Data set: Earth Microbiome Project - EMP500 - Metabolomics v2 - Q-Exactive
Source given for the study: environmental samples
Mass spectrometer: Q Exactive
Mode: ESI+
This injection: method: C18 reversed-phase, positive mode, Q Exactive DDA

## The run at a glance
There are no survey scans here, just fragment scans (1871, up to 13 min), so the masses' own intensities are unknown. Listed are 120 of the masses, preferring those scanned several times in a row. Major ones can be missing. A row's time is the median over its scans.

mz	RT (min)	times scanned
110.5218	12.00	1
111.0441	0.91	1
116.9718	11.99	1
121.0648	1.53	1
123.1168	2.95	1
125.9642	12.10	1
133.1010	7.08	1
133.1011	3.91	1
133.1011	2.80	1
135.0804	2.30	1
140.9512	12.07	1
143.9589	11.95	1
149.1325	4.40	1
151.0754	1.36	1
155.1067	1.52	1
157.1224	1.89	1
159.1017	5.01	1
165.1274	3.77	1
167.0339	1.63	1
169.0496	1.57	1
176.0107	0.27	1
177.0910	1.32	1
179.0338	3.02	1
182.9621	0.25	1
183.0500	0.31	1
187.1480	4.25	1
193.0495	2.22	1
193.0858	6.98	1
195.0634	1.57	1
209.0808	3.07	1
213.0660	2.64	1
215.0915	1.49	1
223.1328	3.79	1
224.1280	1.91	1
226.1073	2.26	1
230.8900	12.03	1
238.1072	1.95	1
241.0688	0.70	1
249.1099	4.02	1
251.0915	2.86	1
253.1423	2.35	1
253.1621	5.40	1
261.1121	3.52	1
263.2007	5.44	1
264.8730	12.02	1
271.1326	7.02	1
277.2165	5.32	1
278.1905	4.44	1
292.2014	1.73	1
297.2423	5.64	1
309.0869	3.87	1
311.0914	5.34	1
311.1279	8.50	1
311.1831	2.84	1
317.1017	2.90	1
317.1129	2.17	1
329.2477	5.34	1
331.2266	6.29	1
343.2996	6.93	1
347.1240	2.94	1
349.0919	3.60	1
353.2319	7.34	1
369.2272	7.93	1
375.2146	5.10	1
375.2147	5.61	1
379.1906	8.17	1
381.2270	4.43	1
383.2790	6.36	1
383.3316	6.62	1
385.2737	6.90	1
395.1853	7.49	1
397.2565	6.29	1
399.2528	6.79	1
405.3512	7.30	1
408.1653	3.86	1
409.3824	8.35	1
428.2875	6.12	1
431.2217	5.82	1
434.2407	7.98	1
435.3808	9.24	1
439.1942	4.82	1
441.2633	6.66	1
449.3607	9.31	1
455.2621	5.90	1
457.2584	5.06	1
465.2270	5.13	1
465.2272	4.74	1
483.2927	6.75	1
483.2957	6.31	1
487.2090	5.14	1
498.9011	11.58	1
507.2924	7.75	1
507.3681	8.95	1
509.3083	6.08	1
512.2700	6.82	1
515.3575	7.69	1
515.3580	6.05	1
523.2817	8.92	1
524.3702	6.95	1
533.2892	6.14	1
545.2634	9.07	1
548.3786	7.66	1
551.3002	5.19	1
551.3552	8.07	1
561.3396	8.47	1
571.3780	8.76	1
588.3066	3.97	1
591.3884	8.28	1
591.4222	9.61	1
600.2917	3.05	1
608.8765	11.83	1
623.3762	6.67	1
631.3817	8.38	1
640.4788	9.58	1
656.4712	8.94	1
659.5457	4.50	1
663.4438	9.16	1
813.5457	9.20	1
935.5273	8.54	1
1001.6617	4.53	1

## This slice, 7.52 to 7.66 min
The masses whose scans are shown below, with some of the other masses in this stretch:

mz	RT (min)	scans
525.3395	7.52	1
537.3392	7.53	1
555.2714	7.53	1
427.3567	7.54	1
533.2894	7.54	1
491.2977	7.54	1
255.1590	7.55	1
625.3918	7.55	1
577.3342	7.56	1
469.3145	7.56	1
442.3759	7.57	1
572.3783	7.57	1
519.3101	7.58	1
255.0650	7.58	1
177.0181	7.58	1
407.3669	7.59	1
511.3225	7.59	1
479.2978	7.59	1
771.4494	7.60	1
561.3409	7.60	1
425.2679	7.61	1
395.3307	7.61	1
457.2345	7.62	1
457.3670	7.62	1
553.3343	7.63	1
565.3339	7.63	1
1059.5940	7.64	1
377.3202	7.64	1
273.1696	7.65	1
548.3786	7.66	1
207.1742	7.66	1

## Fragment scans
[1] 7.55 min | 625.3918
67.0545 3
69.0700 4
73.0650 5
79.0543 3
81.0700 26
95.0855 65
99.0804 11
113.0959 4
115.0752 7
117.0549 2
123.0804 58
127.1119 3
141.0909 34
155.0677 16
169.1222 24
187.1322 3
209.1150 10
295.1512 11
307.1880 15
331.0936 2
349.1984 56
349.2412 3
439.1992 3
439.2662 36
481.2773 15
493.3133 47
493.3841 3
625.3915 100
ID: By mass alone: 169.1222 C10H17O2+, 141.0909 C8H13O2+, 123.0804 C8H11O+, 115.0752 C6H11O2+, 113.0959 C7H13O+, 99.0804 C6H11O+, 95.0855 C7H11+, 81.0700 C6H9+, 73.0650 C4H9O+, 69.0700 C5H9+, 67.0545 C5H7+. Tentative formulas, best first: C32H58NaO10+ 0.33.

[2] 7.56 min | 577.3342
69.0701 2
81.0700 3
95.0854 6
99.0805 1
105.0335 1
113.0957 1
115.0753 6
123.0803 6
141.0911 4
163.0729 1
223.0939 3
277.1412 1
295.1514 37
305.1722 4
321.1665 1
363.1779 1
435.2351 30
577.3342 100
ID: By mass alone: 141.0911 C8H13O2+, 123.0803 C8H11O+, 115.0753 C6H11O2+, 95.0854 C7H11+, 81.0700 C6H9+.

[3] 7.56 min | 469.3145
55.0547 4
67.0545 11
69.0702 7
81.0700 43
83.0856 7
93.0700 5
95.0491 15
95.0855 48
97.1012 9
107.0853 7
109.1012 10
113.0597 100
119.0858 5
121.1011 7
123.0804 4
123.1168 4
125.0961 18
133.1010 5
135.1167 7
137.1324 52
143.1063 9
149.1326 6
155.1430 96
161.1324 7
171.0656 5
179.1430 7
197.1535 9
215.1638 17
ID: By mass alone: 161.1324 C12H17+, 155.1430 C10H19O+, 149.1326 C11H17+, 143.1063 C8H15O2+, 137.1324 C10H17+, 135.1167 C10H15+, 133.1010 C10H13+, 125.0961 C8H13O+, 113.0597 C6H9O2+, 109.1012 C8H13+, 107.0853 C8H11+, 97.1012 C7H13+, 95.0855 C7H11+, 95.0491 C6H7O+, 93.0700 C7H9+, 83.0856 C6H11+, 81.0700 C6H9+, 69.0702 C5H9+, 67.0545 C5H7+. Tentative formulas, best first: C26H45O7+ 0.39.

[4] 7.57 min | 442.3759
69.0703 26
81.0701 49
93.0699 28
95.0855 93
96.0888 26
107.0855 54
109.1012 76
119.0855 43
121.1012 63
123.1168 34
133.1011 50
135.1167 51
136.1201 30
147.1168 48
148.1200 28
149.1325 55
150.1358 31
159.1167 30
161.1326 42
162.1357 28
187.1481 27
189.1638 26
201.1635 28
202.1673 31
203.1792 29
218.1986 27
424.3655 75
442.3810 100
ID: Ion formula C30H49O2+; adduct and structure open. Confidence 0.98. Class: Prenol lipids. The selected precursor is its M+1 isotope peak.

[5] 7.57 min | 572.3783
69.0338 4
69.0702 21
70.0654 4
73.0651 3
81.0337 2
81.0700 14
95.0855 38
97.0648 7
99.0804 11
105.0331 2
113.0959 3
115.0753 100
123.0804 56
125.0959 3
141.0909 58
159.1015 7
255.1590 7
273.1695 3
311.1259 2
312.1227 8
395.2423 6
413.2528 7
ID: Best ion formula, uncertain: C30H54NO9+. Confidence 0.53.
Peak assignments:
69.0338 C4H5O+
69.0702 C5H9+
81.0700 C6H9+
95.0855 C7H11+
97.0648 C6H9O+
99.0804 C6H11O+
115.0753 C6H11O2+
123.0804 C8H11O+
141.0909 C8H13O2+
159.1015 C8H15O3+
255.1590 C14H23O4+
312.1227 C18H18NO4+
395.2423 C22H35O6+
413.2528 C22H37O7+

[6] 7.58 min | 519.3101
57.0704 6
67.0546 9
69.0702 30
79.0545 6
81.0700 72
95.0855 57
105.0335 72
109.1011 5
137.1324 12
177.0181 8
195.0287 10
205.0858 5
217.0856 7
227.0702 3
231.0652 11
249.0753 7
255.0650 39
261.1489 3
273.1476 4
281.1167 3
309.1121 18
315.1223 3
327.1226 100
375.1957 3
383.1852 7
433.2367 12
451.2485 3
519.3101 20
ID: Ion formula C33H43O5+; adduct and structure open. This ion alone may not settle the call. Confidence 0.96.
Peak assignments:
57.0704 C4H9+
67.0546 C5H7+
69.0702 C5H9+
79.0545 C6H7+
81.0700 C6H9+
95.0855 C7H11+
105.0335 C7H5O+
109.1011 C8H13+
137.1324 C10H17+
177.0181 C9H5O4+
195.0287 C9H7O5+
205.0858 C12H13O3+
217.0856 C13H13O3+
231.0652 C13H11O4+
249.0753 C13H13O5+
255.0650 C15H11O4+
309.1121 C19H17O4+
327.1226 C19H19O5+
383.1852 C23H27O5+
433.2367 C28H33O4+ loss of C5H10O
519.3101 C33H43O5+ precursor

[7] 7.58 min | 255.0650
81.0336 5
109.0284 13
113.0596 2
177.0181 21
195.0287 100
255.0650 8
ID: Best ion formula, uncertain: C15H11O4+. Possibly formed in the source. Much of the strong signal is not assigned to this ion.

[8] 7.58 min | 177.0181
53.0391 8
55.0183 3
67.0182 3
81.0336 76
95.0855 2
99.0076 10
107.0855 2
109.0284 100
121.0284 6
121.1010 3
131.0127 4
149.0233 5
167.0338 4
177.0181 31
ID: Ion formula C9H5O4+; adduct and structure open. Confidence 0.99.
Peak assignments:
121.0284 C7H5O2+ loss of C2O2
149.0233 C8H5O3+ loss of CO
177.0181 C9H5O4+ precursor

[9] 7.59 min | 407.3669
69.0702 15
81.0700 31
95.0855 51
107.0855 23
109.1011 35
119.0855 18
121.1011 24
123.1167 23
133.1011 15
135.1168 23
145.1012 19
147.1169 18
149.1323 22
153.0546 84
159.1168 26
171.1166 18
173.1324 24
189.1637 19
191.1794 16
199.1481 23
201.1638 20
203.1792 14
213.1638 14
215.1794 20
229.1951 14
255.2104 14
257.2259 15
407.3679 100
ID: Ion formula C30H47+; adduct and structure open. Confidence 0.97.
Peak assignments:
69.0702 C5H9+
81.0700 C6H9+
95.0855 C7H11+
107.0855 C8H11+
109.1011 C8H13+
119.0855 C9H11+
123.1167 C9H15+
133.1011 C10H13+
135.1168 C10H15+
145.1012 C11H13+
147.1169 C11H15+
149.1323 C11H17+
159.1168 C12H15+
171.1166 C13H15+
173.1324 C13H17+
189.1637 C14H21+
191.1794 C14H23+
199.1481 C15H19+
201.1638 C15H21+
203.1792 C15H23+
213.1638 C16H21+
215.1794 C16H23+
229.1951 C17H25+
255.2104 C19H27+
257.2259 C19H29+
407.3679 C30H47+ precursor

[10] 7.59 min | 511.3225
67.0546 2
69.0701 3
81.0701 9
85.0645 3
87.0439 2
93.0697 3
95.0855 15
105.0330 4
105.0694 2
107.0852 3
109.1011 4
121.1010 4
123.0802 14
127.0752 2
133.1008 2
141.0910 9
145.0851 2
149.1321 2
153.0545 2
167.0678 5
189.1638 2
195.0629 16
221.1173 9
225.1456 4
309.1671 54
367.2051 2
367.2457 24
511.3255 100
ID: By mass alone: 141.0910 C8H13O2+, 123.0802 C8H11O+, 109.1011 C8H13+, 105.0330 C7H5O+, 95.0855 C7H11+, 93.0697 C7H9+, 85.0645 C5H9O+, 81.0701 C6H9+, 69.0701 C5H9+. Tentative formulas, best first: C26H48NaO8+ 0.11.

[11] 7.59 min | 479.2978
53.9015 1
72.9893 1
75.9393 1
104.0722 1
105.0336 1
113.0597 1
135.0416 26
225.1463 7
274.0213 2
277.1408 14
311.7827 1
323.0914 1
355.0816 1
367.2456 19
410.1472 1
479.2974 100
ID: Tentative formulas, best first: C25H44NaO7+ 0.54. Top candidate: [M+Na]+ of C25H44O7. If C25H44NaO7+: peaks explained: 367.2456 C19H36NaO5+, 277.1408 C14H22NaO4+, 225.1463 C11H22NaO3+, 135.0416 C6H8NaO2+, 113.0597 C6H9O2+, 105.0336 C7H5O+.

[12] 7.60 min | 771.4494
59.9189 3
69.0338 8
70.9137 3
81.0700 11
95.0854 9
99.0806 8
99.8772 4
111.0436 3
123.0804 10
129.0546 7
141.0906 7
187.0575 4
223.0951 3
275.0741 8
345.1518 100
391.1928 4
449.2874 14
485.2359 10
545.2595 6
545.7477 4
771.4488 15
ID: By mass alone: 141.0906 C8H13O2+, 129.0546 C6H9O3+, 123.0804 C8H11O+, 99.0806 C6H11O+, 95.0854 C7H11+, 81.0700 C6H9+, 69.0338 C4H5O+.

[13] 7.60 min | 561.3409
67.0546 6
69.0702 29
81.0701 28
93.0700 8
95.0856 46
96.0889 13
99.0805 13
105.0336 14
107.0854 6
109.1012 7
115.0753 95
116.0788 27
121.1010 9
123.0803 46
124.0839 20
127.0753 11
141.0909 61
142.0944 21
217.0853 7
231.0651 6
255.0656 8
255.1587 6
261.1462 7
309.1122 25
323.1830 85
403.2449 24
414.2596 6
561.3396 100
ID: By mass alone: 141.0909 C8H13O2+, 127.0753 C7H11O2+, 123.0803 C8H11O+, 115.0753 C6H11O2+, 109.1012 C8H13+, 107.0854 C8H11+, 99.0805 C6H11O+, 95.0856 C7H11+, 93.0700 C7H9+, 81.0701 C6H9+, 69.0702 C5H9+, 67.0546 C5H7+.

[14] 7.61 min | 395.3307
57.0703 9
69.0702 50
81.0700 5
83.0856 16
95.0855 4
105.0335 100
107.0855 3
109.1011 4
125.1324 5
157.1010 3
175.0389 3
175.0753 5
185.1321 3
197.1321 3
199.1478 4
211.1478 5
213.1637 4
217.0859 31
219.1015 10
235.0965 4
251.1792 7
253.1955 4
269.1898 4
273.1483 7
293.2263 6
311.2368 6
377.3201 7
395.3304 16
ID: C28H43O+; most likely C28H42O as [M+H]+. No structure assigned. Confidence 0.73.
Chance of each structure:
0.50 CC(C)C(C)C=CC(C)C1CC=C2C3=C(CCC21C)C1(C)CCC(O)CC1=CC3 as [M+H]+
0.08 Cerevisterol, CC(C)C(C)C=CC(C)C1CCC2C3=CC(O)C4(O)CC(O)CCC4(C)C3CCC21C as [M+H-2H2O]+
0.05 Cc1c2c(cc3c1CCC1(C)C3CCC1C(C)C=CC(C)C(C)C)CC(O)CC2 as [M+H]+
0.37 none of these
Peak assignments:
57.0703 C4H9+
69.0702 C5H9+
81.0700 C6H9+
83.0856 C6H11+
95.0855 C7H11+
105.0335 C7H5O+
125.1324 C9H17+
199.1478 C15H19+
211.1478 C16H19+
213.1637 C16H21+
251.1792 C19H23+
293.2263 C22H29+
311.2368 C22H31O+ loss of C6H12
377.3201 C28H41+ loss of H2O
395.3304 C28H43O+ precursor

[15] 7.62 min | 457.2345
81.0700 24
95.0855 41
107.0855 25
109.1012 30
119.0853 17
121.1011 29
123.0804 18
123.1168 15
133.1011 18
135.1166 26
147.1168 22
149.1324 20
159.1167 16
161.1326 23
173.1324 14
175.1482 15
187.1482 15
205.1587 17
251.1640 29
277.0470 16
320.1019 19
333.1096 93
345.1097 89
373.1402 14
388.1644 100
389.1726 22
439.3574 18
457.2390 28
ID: Losses from the precursor: C5H8 to 389.1726. Tentative formulas, best first: C23H38O7P+ 0.62. If C23H38O7P+: fragment formulas: 389.1726 C18H30O7P+, 373.1402 C17H26O7P+, 345.1097 C15H22O7P+, 333.1096 C14H22O7P+, 277.0470 C10H14O7P+, 251.1640 C15H23O3+, 205.1587 C14H21O+, 187.1482 C14H19+, 175.1482 C13H19+, 173.1324 C13H17+, 161.1326 C12H17+, 159.1167 C12H15+, 149.1324 C11H17+, 147.1168 C11H15+, 135.1166 C10H15+, 133.1011 C10H13+, 123.1168 C9H15+, 123.0804 C8H11O+, 119.0853 C9H11+, 109.1012 C8H13+, 107.0855 C8H11+, 95.0855 C7H11+, 81.0700 C6H9+.

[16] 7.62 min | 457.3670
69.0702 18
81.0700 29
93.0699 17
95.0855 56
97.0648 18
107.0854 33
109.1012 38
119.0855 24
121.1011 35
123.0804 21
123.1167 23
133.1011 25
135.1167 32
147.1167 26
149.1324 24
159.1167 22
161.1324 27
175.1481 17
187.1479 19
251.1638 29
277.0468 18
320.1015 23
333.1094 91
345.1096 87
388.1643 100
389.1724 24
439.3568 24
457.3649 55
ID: Ion formula C30H49O3+; adduct and structure open. Confidence 0.99.
Peak assignments:
69.0702 C5H9+
81.0700 C6H9+
93.0699 C7H9+
95.0855 C7H11+
97.0648 C6H9O+
107.0854 C8H11+
109.1012 C8H13+
119.0855 C9H11+
123.0804 C8H11O+
123.1167 C9H15+
133.1011 C10H13+
135.1167 C10H15+
147.1167 C11H15+
149.1324 C11H17+
159.1167 C12H15+
161.1324 C12H17+
175.1481 C13H19+
187.1479 C14H19+
251.1638 C15H23O3+
439.3568 C30H47O2+ loss of H2O
457.3649 C30H49O3+ precursor

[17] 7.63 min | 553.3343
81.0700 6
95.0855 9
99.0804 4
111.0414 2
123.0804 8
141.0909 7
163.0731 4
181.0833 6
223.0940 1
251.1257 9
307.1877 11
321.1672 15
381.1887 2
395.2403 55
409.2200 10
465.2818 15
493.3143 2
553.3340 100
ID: Best ion formula, uncertain: C28H50NaO9+. This ion alone may not settle the call. Confidence 0.79.
Peak assignments:
81.0700 C6H9+
95.0855 C7H11+
99.0804 C6H11O+
111.0414 C4H8NaO2+
123.0804 C8H11O+
141.0909 C8H13O2+
163.0731 C8H12NaO2+
181.0833 C8H14NaO3+
251.1257 C12H20NaO4+
307.1877 C16H28NaO4+
321.1672 C16H26NaO5+
395.2403 C20H36NaO6+
409.2200 C20H34NaO7+
465.2818 C24H42NaO7+ loss of C4H8O2
553.3340 C28H50NaO9+ precursor

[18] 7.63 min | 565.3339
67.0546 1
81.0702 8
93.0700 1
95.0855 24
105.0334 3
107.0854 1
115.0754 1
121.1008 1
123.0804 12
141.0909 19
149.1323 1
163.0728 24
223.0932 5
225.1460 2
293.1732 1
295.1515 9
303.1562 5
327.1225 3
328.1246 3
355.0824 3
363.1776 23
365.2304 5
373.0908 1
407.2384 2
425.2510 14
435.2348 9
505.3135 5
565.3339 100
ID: Losses from the precursor: C2H4O2 to 505.3135. By mass alone: 141.0909 C8H13O2+, 123.0804 C8H11O+, 107.0854 C8H11+, 95.0855 C7H11+, 93.0700 C7H9+, 81.0702 C6H9+, 67.0546 C5H7+.

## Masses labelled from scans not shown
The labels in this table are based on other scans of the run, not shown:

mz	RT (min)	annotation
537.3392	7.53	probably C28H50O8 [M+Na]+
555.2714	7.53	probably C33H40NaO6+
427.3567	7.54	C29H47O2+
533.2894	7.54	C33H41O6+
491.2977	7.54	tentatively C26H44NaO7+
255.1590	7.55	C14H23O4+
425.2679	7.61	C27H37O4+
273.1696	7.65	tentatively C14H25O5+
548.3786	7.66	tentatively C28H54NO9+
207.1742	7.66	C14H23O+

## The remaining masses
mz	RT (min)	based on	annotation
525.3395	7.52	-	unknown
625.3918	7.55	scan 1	unknown
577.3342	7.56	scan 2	unknown
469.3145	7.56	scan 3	unknown
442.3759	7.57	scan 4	perhaps an isotope peak of C30H49O2+
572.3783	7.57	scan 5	tentatively C30H54NO9+
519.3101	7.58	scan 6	probably C33H43O5+
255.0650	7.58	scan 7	tentatively C15H11O4+ (the spectrum may be mixed)
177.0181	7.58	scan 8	C9H5O4+
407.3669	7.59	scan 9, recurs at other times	C30H47+ (perhaps background, or a peak's tail)
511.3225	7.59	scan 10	unknown
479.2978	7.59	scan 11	unknown
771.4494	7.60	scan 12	unknown
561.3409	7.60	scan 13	unknown
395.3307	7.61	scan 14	probably C28H42O [M+H]+
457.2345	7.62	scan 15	unknown
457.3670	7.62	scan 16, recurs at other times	C30H49O3+ (perhaps background, or a peak's tail)
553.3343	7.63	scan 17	tentatively C28H50NaO9+
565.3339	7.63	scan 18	unknown
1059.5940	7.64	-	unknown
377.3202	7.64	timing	probably [M+H-H2O]+ of the molecule that gives 395.3307 (C28H42O)

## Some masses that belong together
- At 7.61 min, 2 masses probably come from one molecule, C28H42O: 395.3307 [M+H]+ and 377.3202 [M+H-H2O]+.